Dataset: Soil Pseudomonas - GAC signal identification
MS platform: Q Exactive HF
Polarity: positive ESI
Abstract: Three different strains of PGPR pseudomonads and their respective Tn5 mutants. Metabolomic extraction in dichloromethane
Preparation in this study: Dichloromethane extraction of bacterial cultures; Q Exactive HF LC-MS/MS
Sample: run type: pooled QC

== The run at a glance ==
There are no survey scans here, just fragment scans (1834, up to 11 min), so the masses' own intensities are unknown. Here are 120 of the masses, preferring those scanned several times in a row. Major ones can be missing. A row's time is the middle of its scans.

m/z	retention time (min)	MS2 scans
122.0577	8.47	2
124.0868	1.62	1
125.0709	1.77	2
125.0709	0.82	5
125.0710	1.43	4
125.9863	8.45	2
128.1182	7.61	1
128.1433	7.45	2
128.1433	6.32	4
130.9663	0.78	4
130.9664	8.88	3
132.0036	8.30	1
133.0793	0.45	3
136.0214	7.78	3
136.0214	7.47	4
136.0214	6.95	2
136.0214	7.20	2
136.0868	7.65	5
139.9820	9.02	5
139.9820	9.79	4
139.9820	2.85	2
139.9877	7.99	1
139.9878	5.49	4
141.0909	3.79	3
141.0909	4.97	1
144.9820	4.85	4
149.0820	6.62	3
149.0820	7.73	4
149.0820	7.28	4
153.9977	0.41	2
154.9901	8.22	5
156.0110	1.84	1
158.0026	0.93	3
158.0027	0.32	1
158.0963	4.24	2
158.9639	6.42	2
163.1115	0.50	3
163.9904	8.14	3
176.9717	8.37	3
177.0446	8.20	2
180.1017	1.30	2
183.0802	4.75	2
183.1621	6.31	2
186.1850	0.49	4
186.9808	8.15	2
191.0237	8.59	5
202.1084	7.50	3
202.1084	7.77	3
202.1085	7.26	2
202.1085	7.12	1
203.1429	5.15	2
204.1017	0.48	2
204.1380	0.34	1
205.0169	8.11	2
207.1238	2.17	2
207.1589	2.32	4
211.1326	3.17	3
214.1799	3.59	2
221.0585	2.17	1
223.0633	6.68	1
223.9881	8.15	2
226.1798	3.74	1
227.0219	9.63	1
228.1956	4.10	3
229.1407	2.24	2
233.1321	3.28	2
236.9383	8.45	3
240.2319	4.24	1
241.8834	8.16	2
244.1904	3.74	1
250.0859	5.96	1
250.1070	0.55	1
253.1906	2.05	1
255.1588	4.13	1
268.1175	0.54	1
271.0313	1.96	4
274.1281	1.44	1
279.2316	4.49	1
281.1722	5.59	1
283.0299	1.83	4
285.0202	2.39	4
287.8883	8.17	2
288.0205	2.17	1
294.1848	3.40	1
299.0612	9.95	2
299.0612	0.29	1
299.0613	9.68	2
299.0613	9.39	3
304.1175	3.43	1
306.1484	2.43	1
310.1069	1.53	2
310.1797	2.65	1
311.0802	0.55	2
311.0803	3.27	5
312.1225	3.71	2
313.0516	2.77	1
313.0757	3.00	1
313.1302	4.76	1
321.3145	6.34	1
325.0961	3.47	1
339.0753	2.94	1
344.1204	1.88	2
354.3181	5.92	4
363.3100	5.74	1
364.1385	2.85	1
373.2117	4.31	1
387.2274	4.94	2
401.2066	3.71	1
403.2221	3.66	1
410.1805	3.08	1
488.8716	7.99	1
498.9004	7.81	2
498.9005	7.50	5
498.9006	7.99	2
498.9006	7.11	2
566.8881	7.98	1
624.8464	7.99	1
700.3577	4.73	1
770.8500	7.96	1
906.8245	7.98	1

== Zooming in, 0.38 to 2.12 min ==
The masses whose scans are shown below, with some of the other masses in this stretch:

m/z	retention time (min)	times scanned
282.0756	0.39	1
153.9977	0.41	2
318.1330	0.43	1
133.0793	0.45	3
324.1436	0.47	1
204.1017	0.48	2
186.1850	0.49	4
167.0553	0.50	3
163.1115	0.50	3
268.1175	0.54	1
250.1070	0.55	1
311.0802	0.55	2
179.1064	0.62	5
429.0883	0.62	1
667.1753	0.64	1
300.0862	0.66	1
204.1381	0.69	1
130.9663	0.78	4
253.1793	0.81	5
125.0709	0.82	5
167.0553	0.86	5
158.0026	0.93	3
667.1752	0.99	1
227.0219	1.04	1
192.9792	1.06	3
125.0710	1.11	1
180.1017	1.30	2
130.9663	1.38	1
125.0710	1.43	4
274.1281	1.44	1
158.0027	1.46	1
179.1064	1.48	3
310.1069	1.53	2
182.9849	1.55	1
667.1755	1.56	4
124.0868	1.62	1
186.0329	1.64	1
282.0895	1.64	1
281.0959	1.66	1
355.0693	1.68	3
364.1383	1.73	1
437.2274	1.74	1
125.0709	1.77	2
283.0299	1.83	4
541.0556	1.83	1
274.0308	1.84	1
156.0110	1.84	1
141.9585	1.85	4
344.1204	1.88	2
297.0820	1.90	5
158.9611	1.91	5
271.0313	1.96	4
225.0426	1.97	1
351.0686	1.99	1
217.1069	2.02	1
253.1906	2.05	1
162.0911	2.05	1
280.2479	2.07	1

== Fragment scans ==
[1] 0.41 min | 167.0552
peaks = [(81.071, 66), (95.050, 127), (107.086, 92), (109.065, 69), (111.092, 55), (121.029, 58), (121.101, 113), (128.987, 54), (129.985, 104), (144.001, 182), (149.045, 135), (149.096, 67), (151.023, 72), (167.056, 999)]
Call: Neutral losses: H2O to 149.045. Fragments with one fitting formula: 149.045 C5H9O5+.

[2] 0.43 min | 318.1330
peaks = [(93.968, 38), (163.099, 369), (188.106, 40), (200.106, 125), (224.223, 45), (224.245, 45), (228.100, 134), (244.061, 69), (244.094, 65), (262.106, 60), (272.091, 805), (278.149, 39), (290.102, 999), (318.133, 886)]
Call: Likely formula C17H19NO5 ([M+H]+, ion C17H20NO5+). (p = 0.85).
Fragment ions: 318.133 = C17H20NO5+ (precursor); 290.102 = C15H16NO5+ (loss of C2H4); 272.091 = C15H14NO4+ (loss of C2H6O); 244.061 = C13H10NO4+ (loss of C4H10O); 200.106 = C13H14NO+; 163.099 = C10H13NO+•

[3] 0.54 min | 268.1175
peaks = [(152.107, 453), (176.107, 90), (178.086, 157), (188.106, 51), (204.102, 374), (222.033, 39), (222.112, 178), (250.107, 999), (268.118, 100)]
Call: Likely formula C13H17NO5 ([M+H]+, ion C13H18NO5+). (p = 0.89).
Fragment ions: 268.118 = C13H18NO5+ (precursor); 250.107 = C13H16NO4+ (loss of H2O); 222.112 = C12H16NO3+ (loss of CH2O2); 204.102 = C12H14NO2+ (loss of CH2O2 + H2O); 188.106 = C12H14NO+ (loss of CH4O4); 178.086 = C10H12NO2+ (loss of C3H6O3); 176.107 = C11H14NO+ (loss of C2H4O4); 152.107 = C9H14NO+

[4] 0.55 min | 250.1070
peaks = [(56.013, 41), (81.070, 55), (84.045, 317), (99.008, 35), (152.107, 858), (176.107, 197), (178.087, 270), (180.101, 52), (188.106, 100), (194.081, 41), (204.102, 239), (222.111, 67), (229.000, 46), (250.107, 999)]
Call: Appears at about the same time as scan 3, and the two masses fit one molecule, C13H17NO5, as [M+H]+ there and [M+H-H2O]+ here. The ion is then C13H16NO4+.
Fragment ions: 250.107 = C13H16NO4+ (precursor); 204.102 = C12H14NO2+ (loss of CH2O2); 194.081 = C10H12NO3+ (loss of C3H4O); 188.106 = C12H14NO+ (loss of CH2O3); 180.101 = C10H14NO2+ (loss of C3H2O2); 178.087 = C10H12NO2+ (loss of C3H4O2); 176.107 = C11H14NO+ (loss of C2H2O3); 152.107 = C9H14NO+ (loss of C4H2O3); 99.008 = C4H3O3+; 84.045 = C4H6NO+; 81.070 = C6H9+; 56.013 = C2H2NO+

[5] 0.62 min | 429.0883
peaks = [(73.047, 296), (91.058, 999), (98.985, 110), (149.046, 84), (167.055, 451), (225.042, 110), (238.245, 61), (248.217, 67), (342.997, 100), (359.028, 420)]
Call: Reads as siloxane background ion. (p = 0.95)

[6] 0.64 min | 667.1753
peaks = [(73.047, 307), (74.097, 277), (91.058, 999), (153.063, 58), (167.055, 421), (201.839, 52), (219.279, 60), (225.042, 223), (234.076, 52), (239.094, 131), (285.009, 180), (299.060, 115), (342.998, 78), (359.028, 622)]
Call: Reads as siloxane background ion. (p = 0.95)

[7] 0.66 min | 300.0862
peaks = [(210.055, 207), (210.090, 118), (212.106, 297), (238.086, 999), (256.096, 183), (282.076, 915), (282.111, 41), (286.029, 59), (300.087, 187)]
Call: Likely formula C16H13NO5 ([M+H]+, ion C16H14NO5+). (p = 0.90).
Fragment ions: 300.087 = C16H14NO5+ (precursor); 282.076 = C16H12NO4+ (loss of H2O); 256.096 = C15H14NO3+ (loss of CO2); 238.086 = C15H12NO2+ (loss of CH2O3); 212.106 = C14H14NO+ (loss of C2O4); 210.055 = C13H8NO2+ (loss of C3H6O3)

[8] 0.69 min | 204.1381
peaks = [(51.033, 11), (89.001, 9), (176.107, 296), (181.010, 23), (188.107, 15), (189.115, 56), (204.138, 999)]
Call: Ion formula C13H18NO+; adduct and structure open. (p = 0.99).
Fragment ions: 204.138 = C13H18NO+ (precursor); 189.115 = C12H15NO+•; 188.107 = C12H14NO+ (loss of CH4); 176.107 = C11H14NO+ (loss of C2H4)

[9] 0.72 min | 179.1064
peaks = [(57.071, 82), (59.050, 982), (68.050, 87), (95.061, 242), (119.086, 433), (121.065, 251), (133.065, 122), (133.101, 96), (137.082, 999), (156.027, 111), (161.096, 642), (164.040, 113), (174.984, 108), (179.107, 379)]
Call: Ion formula C11H15O2+; adduct and structure open. Possibly formed in the source. (p = 1.00).
Fragment ions: 179.107 = C11H15O2+ (precursor); 161.096 = C11H13O+ (loss of H2O); 133.101 = C10H13+ (loss of CH2O2); 133.065 = C9H9O+ (loss of C2H6O); 121.065 = C8H9O+ (loss of C3H6O); 119.086 = C9H11+ (loss of C2H4O2); 59.050 = C3H7O+; 57.071 = C4H9+

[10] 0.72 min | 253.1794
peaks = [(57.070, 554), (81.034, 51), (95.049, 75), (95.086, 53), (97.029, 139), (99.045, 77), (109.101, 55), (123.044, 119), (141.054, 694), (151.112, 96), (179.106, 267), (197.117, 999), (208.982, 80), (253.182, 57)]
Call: Likely formula C15H24O3 ([M+H]+, ion C15H25O3+). (p = 0.94).
Fragment ions: 253.182 = C15H25O3+ (precursor); 197.117 = C11H17O3+ (loss of C4H8); 179.106 = C11H15O2+ (loss of C4H10O); 151.112 = C10H15O+; 141.054 = C7H9O3+; 123.044 = C7H7O2+; 109.101 = C8H13+; 99.045 = C5H7O2+; 97.029 = C5H5O2+; 95.086 = C7H11+; 95.049 = C6H7O+; 81.034 = C5H5O+; 57.070 = C4H9+
Chance of each structure for C15H24O3 [M+H]+: 5,7-ditert-butyl-8-oxabicyclo[3.2.1]octane-3,6-dione, CC(C)(C)C1C(=O)C2(C(C)(C)C)CC(=O)CC1O2 (0.09); CC(C)(C)CC(=O)C=CC=CC(=O)OC(C)(C)C (in silico) (0.04); something else (0.87)

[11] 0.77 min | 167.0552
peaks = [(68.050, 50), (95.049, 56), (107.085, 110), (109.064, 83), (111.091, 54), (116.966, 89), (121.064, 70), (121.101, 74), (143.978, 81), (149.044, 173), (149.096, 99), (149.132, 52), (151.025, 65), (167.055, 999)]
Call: Neutral losses: H2O to 149.044. Fragments with one fitting formula: 149.044 C5H9O5+.

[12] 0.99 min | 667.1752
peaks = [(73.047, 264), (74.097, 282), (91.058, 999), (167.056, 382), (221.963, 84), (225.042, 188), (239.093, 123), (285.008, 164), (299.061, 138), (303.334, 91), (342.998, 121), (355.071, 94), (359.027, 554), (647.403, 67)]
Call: Reads as siloxane background ion. (p = 0.95)

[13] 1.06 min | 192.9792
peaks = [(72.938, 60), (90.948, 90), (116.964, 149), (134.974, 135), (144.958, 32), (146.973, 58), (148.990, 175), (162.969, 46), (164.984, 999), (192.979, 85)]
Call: Reads as inorganic or metal-containing ion. (p = 0.80)

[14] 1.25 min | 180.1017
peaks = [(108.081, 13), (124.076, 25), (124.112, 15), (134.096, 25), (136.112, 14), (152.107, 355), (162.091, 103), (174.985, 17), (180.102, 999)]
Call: Ion formula C10H14NO2+; adduct and structure open. (p = 1.00).
Fragment ions: 180.102 = C10H14NO2+ (precursor); 162.091 = C10H12NO+ (loss of H2O); 152.107 = C9H14NO+ (loss of CO); 136.112 = C9H14N+ (loss of CO2); 134.096 = C9H12N+ (loss of CH2O2); 124.112 = C8H14N+ (loss of C2O2); 124.076 = C7H10NO+ (loss of C3H4O)

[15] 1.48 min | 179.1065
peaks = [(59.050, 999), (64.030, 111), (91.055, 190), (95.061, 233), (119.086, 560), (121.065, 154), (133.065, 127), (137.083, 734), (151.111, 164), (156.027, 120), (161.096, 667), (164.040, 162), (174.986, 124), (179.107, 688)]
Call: Ion formula C11H15O2+; adduct and structure open. Possibly formed in the source. (p = 1.00).
Fragment ions: 179.107 = C11H15O2+ (precursor); 161.096 = C11H13O+ (loss of H2O); 133.065 = C9H9O+ (loss of C2H6O); 121.065 = C8H9O+ (loss of C3H6O); 119.086 = C9H11+ (loss of C2H4O2); 91.055 = C7H7+ (loss of C4H8O2); 64.030 = C5H4+•; 59.050 = C3H7O+

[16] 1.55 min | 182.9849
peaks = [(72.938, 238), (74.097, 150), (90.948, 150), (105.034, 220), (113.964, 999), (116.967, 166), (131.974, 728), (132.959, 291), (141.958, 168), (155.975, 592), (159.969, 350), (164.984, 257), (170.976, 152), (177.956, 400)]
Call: Reads as inorganic or metal-containing ion. (p = 0.80)

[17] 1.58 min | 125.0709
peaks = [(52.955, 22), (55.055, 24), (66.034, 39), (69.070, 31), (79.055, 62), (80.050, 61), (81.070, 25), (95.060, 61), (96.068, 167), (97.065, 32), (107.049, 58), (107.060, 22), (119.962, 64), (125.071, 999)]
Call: Likely formula C6H8N2O ([M+H]+, ion C6H9N2O+). (p = 0.71).
Fragment ions: 125.071 = C6H9N2O+ (precursor); 107.060 = C6H7N2+ (loss of H2O); 95.060 = C5H7N2+ (loss of CH2O); 80.050 = C5H6N+ (loss of CH3NO); 69.070 = C5H9+ (loss of CN2O); 66.034 = C4H4N+ (loss of C2H5NO); 55.055 = C4H7+ (loss of C2H2N2O)

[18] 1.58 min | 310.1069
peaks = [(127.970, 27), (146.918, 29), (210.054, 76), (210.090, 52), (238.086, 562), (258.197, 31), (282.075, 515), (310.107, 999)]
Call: Tentative composition C18H16NO4+. (p = 0.58).
Fragment ions: 310.107 = C18H16NO4+ (precursor); 282.075 = C16H12NO4+ (loss of C2H4); 238.086 = C15H12NO2+ (loss of C3H4O2); 210.054 = C13H8NO2+

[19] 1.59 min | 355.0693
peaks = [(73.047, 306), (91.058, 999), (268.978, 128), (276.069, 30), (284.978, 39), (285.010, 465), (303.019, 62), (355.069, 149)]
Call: Reads as siloxane background ion. (p = 0.95)

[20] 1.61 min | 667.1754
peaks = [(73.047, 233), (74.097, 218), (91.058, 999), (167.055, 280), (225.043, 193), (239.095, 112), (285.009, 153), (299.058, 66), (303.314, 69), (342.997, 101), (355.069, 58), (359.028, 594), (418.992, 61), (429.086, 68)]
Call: Reads as siloxane background ion. (p = 0.95)

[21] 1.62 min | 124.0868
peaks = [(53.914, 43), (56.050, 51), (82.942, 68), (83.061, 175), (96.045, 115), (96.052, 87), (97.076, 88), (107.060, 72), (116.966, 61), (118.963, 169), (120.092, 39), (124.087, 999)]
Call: Ion formula C6H10N3+; adduct and structure open.

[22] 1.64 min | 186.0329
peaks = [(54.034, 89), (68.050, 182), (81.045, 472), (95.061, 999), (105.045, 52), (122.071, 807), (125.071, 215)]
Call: Ion formula C6H8N3O2S+; adduct and structure open. (p = 1.00).
Fragment ions: 122.071 = C6H8N3+ (loss of O2S); 105.045 = C6H5N2+ (loss of H3NO2S); 95.061 = C5H7N2+ (loss of CHNO2S); 81.045 = C4H5N2+; 68.050 = C4H6N+; 54.034 = C3H4N+

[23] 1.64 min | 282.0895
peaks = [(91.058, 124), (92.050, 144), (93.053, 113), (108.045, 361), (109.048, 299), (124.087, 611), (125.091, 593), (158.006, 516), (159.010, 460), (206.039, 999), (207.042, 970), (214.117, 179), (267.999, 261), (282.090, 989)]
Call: Fragments with one fitting formula: 124.087 C6H10N3+, 108.045 C6H6NO+, 92.050 C6H6N+.

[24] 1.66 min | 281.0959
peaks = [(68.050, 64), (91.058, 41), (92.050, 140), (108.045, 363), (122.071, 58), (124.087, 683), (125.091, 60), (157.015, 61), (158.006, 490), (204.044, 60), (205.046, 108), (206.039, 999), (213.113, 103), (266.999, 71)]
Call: Fragments with one fitting formula: 108.045 C6H6NO+, 92.050 C6H6N+.

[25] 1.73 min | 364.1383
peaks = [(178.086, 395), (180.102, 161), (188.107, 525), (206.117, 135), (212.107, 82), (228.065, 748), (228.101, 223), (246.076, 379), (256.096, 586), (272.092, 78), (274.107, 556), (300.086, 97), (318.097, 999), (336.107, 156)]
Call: Ion formula C18H22NO7+; adduct and structure open. (p = 0.99).
Fragment ions: 318.097 = C16H16NO6+ (loss of C2H6O); 300.086 = C16H14NO5+; 274.107 = C15H16NO4+ (loss of C3H6O3); 272.092 = C15H14NO4+ (loss of C3H8O3); 256.096 = C15H14NO3+; 246.076 = C13H12NO4+; 228.101 = C14H14NO2+; 228.065 = C13H10NO3+; 212.107 = C14H14NO+; 206.117 = C12H16NO2+; 188.107 = C12H14NO+; 180.102 = C10H14NO2+; 178.086 = C10H12NO2+

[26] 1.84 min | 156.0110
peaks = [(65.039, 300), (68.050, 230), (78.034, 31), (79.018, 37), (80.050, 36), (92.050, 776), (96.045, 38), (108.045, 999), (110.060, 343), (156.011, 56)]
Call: Best structure, with high confidence: Sulfanilic acid, Nc1ccc(S(=O)(=O)O)cc1 (C6H7NO3S, [M+H-H2O]+). (p = 0.99).
Fragment ions: 156.011 = C6H6NO2S+ (precursor); 108.045 = C6H6NO+ (loss of OS); 92.050 = C6H6N+ (loss of O2S); 68.050 = C4H6N+ (loss of C2O2S); 65.039 = C5H5+ (loss of CHNO2S)
Chance of each structure for C6H7NO3S [M+H-H2O]+: Sulfanilic acid, Nc1ccc(S(=O)(=O)O)cc1 (0.99); something else (0.01)

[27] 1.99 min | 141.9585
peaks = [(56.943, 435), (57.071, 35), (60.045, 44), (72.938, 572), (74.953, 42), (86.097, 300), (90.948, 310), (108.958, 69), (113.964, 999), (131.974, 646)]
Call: Reads as inorganic or metal-containing ion. (p = 0.80)

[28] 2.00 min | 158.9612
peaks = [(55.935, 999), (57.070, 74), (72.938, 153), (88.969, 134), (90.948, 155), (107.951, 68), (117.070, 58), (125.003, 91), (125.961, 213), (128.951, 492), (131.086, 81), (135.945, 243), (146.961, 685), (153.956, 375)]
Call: Reads as inorganic or metal-containing ion. (p = 0.80)

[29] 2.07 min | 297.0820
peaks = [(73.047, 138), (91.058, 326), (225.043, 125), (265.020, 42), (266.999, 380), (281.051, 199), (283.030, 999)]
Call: Probably not a sample metabolite as such: iron adduct ion, FeC10H25O4S+. (p = 0.68)

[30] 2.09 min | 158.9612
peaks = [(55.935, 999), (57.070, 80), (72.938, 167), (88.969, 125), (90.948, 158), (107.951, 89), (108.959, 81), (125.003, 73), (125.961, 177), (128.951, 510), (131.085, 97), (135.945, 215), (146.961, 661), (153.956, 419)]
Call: Reads as inorganic or metal-containing ion. (p = 0.80)

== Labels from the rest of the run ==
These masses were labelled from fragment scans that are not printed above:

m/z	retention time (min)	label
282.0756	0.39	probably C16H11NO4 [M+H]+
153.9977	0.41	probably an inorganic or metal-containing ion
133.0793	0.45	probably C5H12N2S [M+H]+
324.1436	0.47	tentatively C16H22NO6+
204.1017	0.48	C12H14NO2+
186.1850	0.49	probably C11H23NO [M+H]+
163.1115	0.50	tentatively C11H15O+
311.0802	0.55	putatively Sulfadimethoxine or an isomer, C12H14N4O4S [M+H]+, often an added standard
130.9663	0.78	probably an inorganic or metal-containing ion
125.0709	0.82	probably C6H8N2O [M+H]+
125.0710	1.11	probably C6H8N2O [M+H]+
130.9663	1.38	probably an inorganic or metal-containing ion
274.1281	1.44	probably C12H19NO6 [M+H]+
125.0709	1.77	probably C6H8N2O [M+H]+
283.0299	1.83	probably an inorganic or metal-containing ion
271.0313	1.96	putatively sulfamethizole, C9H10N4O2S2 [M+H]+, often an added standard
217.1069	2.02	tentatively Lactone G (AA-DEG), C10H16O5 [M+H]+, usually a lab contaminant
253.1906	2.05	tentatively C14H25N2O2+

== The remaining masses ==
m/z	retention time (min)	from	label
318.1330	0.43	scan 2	probably C17H19NO5 [M+H]+
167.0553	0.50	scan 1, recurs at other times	not assigned (perhaps background, or a peak's tail)
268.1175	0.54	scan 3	probably C13H17NO5 [M+H]+
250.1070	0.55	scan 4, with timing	probably [M+H-H2O]+ of the molecule that gives 268.1175 (C13H17NO5)
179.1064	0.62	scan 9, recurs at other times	C11H15O2+ (perhaps background, or a peak's tail)
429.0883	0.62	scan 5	probably a siloxane background ion
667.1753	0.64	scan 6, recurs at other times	probably a siloxane background ion (perhaps background, or a peak's tail)
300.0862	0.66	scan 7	probably C16H13NO5 [M+H]+
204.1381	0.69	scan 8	C13H18NO+
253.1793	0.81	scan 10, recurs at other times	probably C15H24O3 [M+H]+ (perhaps background, or a peak's tail)
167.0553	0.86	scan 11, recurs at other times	not assigned (perhaps background, or a peak's tail)
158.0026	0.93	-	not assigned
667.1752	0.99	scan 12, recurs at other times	probably a siloxane background ion (perhaps background, or a peak's tail)
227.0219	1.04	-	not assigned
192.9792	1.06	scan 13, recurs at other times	probably an inorganic or metal-containing ion (perhaps background, or a peak's tail)
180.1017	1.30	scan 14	C10H14NO2+
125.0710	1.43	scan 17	probably C6H8N2O [M+H]+
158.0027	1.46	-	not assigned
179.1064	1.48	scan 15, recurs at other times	C11H15O2+ (perhaps background, or a peak's tail)
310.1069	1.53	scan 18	tentatively C18H16NO4+
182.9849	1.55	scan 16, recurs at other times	probably an inorganic or metal-containing ion (perhaps background, or a peak's tail)
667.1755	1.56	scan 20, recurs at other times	probably a siloxane background ion (perhaps background, or a peak's tail)
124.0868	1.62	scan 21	probably C6H10N3+
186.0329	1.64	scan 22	C6H8N3O2S+
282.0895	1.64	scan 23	not assigned
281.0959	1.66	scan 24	not assigned
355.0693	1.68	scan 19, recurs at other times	probably a siloxane background ion (perhaps background, or a peak's tail)
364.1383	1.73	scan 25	C18H22NO7+
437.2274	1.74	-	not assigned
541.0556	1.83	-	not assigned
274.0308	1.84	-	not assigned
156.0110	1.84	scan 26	Sulfanilic acid, C6H7NO3S [M+H-H2O]+, usually a lab contaminant
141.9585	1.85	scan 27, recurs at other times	probably an inorganic or metal-containing ion (perhaps background, or a peak's tail)
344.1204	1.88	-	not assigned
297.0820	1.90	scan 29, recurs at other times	probably an iron adduct ion (perhaps background, or a peak's tail)
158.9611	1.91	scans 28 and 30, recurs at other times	probably an inorganic or metal-containing ion (perhaps background, or a peak's tail)
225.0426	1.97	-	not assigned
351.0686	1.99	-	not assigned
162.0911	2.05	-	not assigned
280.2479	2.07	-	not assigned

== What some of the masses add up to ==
- At 0.54 min, 2 masses probably come from one molecule, C13H17NO5: 268.1175 [M+H]+ and 250.1070 [M+H-H2O]+.